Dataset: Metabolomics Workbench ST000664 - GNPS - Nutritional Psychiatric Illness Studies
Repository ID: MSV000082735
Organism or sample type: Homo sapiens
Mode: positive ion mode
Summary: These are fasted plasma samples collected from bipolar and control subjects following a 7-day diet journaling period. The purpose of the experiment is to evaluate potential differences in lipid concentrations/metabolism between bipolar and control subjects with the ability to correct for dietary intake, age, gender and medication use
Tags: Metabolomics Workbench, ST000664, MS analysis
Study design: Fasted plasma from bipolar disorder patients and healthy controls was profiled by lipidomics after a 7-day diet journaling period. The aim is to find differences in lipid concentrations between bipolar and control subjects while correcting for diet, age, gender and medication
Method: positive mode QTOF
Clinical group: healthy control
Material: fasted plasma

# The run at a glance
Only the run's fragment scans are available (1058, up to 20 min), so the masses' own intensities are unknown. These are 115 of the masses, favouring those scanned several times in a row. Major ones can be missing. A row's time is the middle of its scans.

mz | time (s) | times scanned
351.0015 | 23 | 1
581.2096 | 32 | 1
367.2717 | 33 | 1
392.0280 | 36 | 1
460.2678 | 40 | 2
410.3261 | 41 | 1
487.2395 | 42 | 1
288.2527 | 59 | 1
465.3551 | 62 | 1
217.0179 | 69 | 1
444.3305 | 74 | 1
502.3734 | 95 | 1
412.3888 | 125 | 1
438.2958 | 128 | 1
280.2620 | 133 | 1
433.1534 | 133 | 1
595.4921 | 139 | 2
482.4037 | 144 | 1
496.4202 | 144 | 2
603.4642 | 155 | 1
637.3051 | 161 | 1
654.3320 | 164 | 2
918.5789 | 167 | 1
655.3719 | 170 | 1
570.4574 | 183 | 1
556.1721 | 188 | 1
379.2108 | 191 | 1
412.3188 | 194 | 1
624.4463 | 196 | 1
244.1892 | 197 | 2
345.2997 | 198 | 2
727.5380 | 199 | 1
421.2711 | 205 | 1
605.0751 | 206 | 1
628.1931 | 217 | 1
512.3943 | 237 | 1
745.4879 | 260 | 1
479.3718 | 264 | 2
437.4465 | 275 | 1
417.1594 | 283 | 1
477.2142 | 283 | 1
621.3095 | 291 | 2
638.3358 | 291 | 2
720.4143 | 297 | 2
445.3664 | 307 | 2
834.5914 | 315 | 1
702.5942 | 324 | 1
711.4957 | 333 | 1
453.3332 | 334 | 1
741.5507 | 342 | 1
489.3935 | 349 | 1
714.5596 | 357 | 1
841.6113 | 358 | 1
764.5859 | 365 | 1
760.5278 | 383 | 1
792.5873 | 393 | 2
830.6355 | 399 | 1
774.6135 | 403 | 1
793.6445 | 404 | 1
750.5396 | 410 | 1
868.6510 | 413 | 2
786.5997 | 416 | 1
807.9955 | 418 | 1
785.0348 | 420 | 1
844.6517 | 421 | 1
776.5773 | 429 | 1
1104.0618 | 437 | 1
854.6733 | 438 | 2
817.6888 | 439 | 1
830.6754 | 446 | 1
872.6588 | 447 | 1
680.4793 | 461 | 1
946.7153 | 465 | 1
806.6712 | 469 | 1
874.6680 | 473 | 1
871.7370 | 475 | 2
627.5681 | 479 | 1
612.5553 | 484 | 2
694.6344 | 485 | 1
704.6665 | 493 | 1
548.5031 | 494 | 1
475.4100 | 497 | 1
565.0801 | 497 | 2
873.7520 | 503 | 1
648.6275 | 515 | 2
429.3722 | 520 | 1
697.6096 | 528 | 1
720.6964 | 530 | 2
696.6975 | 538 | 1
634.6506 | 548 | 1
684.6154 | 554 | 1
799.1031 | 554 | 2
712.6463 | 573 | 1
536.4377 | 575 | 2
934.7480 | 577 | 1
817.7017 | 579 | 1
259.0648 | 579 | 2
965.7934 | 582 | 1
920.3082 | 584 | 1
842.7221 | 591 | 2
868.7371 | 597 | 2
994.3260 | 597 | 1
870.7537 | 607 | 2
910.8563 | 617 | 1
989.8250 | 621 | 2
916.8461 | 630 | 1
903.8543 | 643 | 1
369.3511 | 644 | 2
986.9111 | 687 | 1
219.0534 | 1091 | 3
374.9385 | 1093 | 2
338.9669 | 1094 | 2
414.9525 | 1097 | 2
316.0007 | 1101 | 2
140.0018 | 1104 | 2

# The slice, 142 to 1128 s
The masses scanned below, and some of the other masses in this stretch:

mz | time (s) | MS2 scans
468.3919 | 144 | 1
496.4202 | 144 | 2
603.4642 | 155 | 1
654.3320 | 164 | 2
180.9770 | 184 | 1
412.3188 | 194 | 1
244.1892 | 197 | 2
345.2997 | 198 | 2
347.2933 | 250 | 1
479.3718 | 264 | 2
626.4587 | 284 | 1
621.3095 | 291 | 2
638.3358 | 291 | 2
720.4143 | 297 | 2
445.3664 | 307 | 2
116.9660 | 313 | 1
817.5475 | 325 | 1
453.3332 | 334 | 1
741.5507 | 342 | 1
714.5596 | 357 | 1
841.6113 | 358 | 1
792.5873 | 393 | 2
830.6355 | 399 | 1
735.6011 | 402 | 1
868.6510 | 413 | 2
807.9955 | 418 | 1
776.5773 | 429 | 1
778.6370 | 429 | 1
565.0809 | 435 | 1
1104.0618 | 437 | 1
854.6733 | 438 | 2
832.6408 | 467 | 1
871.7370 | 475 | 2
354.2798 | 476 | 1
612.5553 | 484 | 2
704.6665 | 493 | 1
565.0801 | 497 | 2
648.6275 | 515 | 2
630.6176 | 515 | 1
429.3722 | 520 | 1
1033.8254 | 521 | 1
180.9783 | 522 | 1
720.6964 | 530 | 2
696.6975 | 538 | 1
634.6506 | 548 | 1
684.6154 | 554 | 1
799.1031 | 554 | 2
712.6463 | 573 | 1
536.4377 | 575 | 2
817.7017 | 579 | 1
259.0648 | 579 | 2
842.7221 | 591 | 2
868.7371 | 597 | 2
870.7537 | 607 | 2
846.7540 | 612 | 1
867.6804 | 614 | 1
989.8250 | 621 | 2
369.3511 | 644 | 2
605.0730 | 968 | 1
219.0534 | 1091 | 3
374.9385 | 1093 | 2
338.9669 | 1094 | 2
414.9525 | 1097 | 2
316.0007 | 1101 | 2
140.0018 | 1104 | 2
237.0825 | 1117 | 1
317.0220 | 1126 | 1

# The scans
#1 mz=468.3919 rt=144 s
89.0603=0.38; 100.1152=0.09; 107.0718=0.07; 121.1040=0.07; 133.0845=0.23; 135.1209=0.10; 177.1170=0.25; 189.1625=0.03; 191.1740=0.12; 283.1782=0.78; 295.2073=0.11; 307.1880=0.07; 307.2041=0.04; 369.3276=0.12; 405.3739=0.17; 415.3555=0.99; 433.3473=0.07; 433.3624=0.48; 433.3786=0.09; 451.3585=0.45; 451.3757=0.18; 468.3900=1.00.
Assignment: Best ion formula, uncertain: C24H54NO7+. The call may need more than this one scan.

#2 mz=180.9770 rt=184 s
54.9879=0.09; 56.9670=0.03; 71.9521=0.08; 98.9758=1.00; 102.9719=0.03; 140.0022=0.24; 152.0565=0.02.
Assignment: Likely inorganic or metal-containing ion.

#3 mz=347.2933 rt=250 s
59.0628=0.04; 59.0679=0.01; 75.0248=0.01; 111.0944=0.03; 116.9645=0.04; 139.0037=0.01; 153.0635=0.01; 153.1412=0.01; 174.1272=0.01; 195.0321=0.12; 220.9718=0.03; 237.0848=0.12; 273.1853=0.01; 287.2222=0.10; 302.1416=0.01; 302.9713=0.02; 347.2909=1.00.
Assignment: Best ion formula, uncertain: C21H40NaO2+. This ion alone may not settle the call.

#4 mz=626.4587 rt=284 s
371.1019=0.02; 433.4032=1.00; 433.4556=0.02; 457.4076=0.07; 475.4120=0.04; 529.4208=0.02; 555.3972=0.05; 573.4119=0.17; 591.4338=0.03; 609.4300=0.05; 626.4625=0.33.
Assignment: C35H64NO8+; most likely C35H60O8 as [M+NH4]+. No structure assigned.
Peaks:
- 626.4625 C35H64NO8+ (precursor)
- 457.4076 C31H53O2+
- 433.4032 C29H53O2+
Structure candidates for C35H60O8 [M+NH4]+, most likely first:
- 0.14 CCCCCCCCCCCCCCCCCCCCCCCc1cc(O)cc(OC2OC(C(=O)O)C(O)C(O)C2O)c1 (in silico)
- 0.03 CCCCCCCCCCCCCCCCCCCCCc1cc(OC)c(C)c(OC2OC(C(=O)O)C(O)C(O)C2O)c1 (in silico)
- 0.83 something else

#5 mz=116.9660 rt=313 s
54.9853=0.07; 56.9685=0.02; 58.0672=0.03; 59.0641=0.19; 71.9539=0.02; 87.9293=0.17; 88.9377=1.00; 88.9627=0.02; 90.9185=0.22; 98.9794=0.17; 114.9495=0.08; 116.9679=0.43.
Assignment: Likely inorganic or metal-containing ion.

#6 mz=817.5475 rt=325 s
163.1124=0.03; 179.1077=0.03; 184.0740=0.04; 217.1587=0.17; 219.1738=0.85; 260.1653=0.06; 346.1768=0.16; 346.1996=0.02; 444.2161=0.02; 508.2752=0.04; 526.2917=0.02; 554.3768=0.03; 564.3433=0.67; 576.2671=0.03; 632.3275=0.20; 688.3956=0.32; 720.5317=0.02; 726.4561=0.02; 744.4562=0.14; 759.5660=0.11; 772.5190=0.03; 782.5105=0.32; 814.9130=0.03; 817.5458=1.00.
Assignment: C48H73N4O7+; most likely C48H69N3O7 as [M+NH4]+. No structure assigned.
Peaks:
- 817.5458 C48H73N4O7+ (precursor)
- 782.5105 C48H68N3O6+
- 744.4562 C44H62N3O7+
- 688.3956 C40H54N3O7+
- 564.3433 C33H46N3O5+
- 346.1768 C18H24N3O4+
- 260.1653 C16H22NO2+
- 217.1587 C15H21O+
Structure candidates for C48H69N3O7 [M+NH4]+, most likely first:
- 0.12 CC(C)(C)c1cc(Cn2c(=O)n(Cc3cc(C(C)(C)C)c(O)c(C(C)(C)C)c3)c(=O)n(C(O)c3cc(C(C)(C)C)c(O)c(C(C)(C)C)c3)c2=O)cc(C(C)(C)C)c1O (in silico)
- 0.04 CC(C)(C)c1cc(Cn2c(=O)n(Cc3cc(C(C)(C)C)c(O)c(C(C)(C)C)c3)c(=O)n(Cc3cc(C(C)(C)C)c(O)c(C(C)(C)CO)c3)c2=O)cc(C(C)(C)C)c1O (in silico)
- 0.84 something else

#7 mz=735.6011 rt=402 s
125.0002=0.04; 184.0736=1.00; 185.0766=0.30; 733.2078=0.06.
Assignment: Candidate ion formulas, none certain: C40H84N2O7P+ 0.30.

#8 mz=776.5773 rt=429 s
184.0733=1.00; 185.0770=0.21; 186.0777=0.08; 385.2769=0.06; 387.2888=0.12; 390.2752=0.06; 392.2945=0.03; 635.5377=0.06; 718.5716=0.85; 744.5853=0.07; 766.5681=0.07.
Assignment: A weak lead: PC 34:1;O, C42H82NO9P, [M+H]+.
Peaks:
- 718.5716 C40H81NO7P+
- 635.5377 C36H76O6P+
- 390.2752 C20H41NO4P+
- 387.2888 C25H39O3+
- 184.0733 C5H15NO4P+

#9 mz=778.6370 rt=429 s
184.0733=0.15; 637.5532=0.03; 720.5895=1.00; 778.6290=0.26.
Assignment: A weak lead: SM 37:1;O3, C42H85N2O7P, [M+NH4]+. This scan alone may not settle the call.
Peaks:
- 720.5895 C40H83NO7P+

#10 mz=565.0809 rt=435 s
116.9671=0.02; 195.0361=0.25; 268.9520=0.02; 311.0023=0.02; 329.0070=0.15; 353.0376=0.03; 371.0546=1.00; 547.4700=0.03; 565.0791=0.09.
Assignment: Candidate ion formulas, none certain: C27H22N2O8PS+ 0.08.

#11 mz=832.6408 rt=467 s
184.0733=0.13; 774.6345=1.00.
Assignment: Likely the lipid PS O-40:1 (C46H90NO9P, [M+H]+).
Peaks:
- 774.6345 C44H89NO7P+
- 184.0733 C5H15NO4P+

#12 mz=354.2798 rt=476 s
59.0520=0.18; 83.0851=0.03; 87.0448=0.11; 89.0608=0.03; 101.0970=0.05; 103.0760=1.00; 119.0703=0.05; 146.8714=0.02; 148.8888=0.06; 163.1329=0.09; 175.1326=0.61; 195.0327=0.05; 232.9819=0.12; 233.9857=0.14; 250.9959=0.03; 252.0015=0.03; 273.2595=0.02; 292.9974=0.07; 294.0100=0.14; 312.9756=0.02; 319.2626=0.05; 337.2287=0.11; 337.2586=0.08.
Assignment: Low-mass fragments fit 163.1329 C8H19O3+, 119.0703 C5H11O3+, 87.0448 C4H7O2+.

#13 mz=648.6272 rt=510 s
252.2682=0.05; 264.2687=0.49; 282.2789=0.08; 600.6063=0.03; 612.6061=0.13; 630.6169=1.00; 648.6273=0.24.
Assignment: Level 3: Cer 18:1;O2/24:1 | C42H81NO3 | [M+H]+. Double-bond positions are not determined.
Peaks:
- 648.6273 C42H82NO3+ (precursor)
- 630.6169 C42H80NO2+
- 612.6061 C42H78NO+
- 282.2789 C18H36NO+
- 264.2687 C18H34N+
- 252.2682 C17H34N+

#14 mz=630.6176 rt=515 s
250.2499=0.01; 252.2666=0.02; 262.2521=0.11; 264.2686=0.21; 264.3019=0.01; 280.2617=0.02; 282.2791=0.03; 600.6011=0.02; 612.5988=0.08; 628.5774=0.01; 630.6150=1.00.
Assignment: Comes out with scan 13, and together they fit one molecule, C42H81NO3, as [M+H]+ there and [M+H-H2O]+ here. The ion is then C42H80NO2+.
Peaks:
- 630.6150 C42H80NO2+ (precursor)
- 282.2791 C18H36NO+
- 264.2686 C18H34N+
- 262.2521 C18H32N+

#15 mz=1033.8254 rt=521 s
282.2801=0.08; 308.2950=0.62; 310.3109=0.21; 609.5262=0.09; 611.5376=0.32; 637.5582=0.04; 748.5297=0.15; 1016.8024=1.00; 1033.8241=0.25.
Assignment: Best ion formula, uncertain: C61H114N2O8P+.
Peaks:
- 1033.8241 C61H114N2O8P+ (precursor)
- 1016.8024 C61H111NO8P+
- 748.5297 C43H75NO7P+
- 310.3109 C20H40NO+
- 308.2950 C20H38NO+
- 282.2801 C18H36NO+
Structure candidates for C61H110NO8P [M+NH4]+, most likely first:
- 0.14 CCC=CCC=CCC=CCC=CCC=CCCCCCCCCCCCCCCCCCCCCCC(=O)OCC(O)COP(=O)(O)OCCNC(=O)CCCCCCCCCC=CCCCCCC
- 0.12 CCCCC=CCCCCCCCCCCCCOCC(COP(=O)(O)OCCNC(=O)CCCCCCCCCC=CCCCCCC)OC(=O)CCCC=CCC=CCC=CCC=CCCCCC
- 0.74 something else

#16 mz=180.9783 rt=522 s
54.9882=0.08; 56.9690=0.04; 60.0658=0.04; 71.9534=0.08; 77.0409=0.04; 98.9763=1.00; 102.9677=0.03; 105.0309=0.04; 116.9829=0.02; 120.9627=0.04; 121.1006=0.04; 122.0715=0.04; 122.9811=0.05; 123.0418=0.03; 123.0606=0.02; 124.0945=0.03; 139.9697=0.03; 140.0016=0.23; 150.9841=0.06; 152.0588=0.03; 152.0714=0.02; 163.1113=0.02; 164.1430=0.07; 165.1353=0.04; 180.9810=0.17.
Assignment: Likely inorganic or metal-containing ion.

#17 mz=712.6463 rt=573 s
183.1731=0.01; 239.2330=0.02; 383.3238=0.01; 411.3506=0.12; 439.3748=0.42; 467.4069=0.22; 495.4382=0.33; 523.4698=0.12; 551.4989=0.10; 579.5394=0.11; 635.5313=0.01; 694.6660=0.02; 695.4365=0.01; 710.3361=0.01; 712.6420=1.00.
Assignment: Best ion formula, uncertain: C43H86NO6+. This scan alone may not settle the call.

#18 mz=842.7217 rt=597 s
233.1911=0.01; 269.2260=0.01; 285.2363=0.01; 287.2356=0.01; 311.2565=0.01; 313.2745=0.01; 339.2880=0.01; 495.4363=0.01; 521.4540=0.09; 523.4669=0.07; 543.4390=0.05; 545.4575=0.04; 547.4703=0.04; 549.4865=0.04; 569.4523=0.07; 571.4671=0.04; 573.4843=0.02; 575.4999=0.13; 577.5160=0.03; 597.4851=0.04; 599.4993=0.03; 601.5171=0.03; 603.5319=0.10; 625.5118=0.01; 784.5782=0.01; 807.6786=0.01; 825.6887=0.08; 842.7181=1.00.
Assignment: The ion is C53H96NO6+.
Peaks:
- 842.7181 C53H96NO6+ (precursor)
- 625.5118 C40H67NO4+•
- 603.5319 C39H71O4+
- 601.5171 C39H69O4+
- 597.4851 C39H65O4+
- 577.5160 C37H69O4+
- 549.4865 C35H65O4+
- 547.4703 C35H63O4+
- 545.4575 C35H61O4+
- 543.4390 C35H59O4+
- 521.4540 C33H61O4+
- 339.2880 C21H39O3+
- 313.2745 C19H37O3+
- 311.2565 C19H35O3+
- 287.2356 C20H31O+
- 269.2260 C20H29+
- 233.1911 C16H25O+

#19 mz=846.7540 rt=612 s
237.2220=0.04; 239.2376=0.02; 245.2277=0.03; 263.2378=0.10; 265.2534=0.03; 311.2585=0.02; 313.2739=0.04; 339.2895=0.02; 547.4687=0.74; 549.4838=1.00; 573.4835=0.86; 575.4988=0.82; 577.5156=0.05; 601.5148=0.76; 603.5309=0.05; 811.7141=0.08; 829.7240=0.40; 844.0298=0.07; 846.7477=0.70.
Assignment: Level 3: TG 50:3 | C53H96O6 | [M+NH4]+. Only the total of carbons and double bonds is known.
Peaks:
- 846.7477 C53H100NO6+ (precursor)
- 829.7240 C53H97O6+
- 811.7141 C53H95O5+
- 263.2378 C18H31O+

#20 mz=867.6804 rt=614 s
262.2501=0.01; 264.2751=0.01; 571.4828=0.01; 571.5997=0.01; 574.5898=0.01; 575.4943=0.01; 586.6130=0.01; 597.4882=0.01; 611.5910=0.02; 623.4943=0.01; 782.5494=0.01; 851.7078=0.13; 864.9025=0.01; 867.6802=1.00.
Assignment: Elutes with scan 19, and the two masses fit one molecule, C53H96O6, as [M+NH4]+ there and [M+K]+ here. That would make the ion C53H96KO6+.

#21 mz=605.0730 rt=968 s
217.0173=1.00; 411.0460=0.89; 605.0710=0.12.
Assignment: Candidate ion formulas, none certain: C18H27N2O17P2+ 0.10.

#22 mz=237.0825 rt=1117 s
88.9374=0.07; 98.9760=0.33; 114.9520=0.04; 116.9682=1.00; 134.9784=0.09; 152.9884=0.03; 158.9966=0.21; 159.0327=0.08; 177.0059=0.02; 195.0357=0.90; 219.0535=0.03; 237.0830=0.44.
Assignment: Likely inorganic or metal-containing ion.

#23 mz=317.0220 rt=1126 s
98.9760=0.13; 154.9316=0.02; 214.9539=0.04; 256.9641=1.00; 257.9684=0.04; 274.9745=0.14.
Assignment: Likely inorganic or metal-containing ion.

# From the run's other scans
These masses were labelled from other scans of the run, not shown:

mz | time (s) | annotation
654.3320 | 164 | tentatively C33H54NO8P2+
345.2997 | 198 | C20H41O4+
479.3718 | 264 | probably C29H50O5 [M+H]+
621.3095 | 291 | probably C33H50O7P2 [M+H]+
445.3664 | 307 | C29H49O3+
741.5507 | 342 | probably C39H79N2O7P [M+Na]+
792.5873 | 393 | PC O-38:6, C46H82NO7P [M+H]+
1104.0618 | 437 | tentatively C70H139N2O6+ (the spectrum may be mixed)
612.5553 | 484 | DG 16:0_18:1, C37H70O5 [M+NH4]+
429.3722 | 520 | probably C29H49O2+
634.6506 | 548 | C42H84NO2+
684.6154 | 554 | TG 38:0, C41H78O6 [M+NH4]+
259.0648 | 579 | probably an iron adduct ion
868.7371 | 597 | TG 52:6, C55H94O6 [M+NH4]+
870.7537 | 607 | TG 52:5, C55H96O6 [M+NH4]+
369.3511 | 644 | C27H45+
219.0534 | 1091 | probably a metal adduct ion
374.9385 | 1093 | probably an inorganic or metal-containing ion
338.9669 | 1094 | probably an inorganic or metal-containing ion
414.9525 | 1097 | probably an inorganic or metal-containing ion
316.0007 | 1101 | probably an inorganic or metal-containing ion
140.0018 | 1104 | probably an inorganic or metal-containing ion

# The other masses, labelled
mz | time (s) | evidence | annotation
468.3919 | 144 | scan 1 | tentatively C24H54NO7+
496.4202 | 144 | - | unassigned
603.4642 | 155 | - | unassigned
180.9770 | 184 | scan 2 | probably an inorganic or metal-containing ion
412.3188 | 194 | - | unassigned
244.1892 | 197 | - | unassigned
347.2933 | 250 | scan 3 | tentatively C21H40NaO2+
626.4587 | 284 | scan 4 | probably C35H60O8 [M+NH4]+
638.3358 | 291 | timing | probably [M+NH4]+ of the molecule that gives 621.3095 (C33H50O7P2)
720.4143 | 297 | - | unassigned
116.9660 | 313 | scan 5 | probably an inorganic or metal-containing ion
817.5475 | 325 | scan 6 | probably C48H69N3O7 [M+NH4]+
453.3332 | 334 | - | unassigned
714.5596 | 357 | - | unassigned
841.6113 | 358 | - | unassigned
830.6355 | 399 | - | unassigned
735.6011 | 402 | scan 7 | unassigned
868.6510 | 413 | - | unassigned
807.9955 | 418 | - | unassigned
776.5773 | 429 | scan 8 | tentatively PC 34:1;O, C42H82NO9P [M+H]+
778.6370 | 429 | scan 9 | tentatively SM 37:1;O3, C42H85N2O7P [M+NH4]+
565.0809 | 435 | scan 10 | unassigned
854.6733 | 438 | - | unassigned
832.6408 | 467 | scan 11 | likely PS O-40:1, C46H90NO9P [M+H]+
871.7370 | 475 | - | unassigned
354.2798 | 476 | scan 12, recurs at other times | unassigned (perhaps background, or a peak's tail)
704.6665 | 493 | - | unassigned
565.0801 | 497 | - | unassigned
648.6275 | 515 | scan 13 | Cer 18:1;O2/24:1, C42H81NO3 [M+H]+
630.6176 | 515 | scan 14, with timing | probably [M+H-H2O]+ of the molecule that gives 648.6275 (Cer 18:1;O2/24:1)
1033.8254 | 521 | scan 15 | tentatively C61H114N2O8P+
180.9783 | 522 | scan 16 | probably an inorganic or metal-containing ion
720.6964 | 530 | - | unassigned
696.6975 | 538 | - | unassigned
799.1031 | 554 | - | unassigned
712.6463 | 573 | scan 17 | tentatively C43H86NO6+
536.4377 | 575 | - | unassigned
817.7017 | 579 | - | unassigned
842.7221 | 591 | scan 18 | C53H96NO6+
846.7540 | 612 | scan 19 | TG 50:3, C53H96O6 [M+NH4]+
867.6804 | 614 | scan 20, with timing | probably [M+K]+ of the molecule that gives 846.7540 (TG 50:3)
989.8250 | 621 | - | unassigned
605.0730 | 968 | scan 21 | unassigned
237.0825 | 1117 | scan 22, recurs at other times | probably an inorganic or metal-containing ion (perhaps background, or a peak's tail)
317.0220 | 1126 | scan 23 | probably an inorganic or metal-containing ion

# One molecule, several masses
- At 291 s, 2 masses probably come from one molecule, C33H50O7P2: 621.3095 [M+H]+ and 638.3358 [M+NH4]+.
- At 515 s, 2 masses probably come from one molecule, Cer 18:1;O2/24:1 (C42H81NO3): 648.6275 [M+H]+ and 630.6176 [M+H-H2O]+.
- At 612 s, 2 masses probably come from one molecule, TG 50:3 (C53H96O6): 846.7540 [M+NH4]+ and 867.6804 [M+K]+.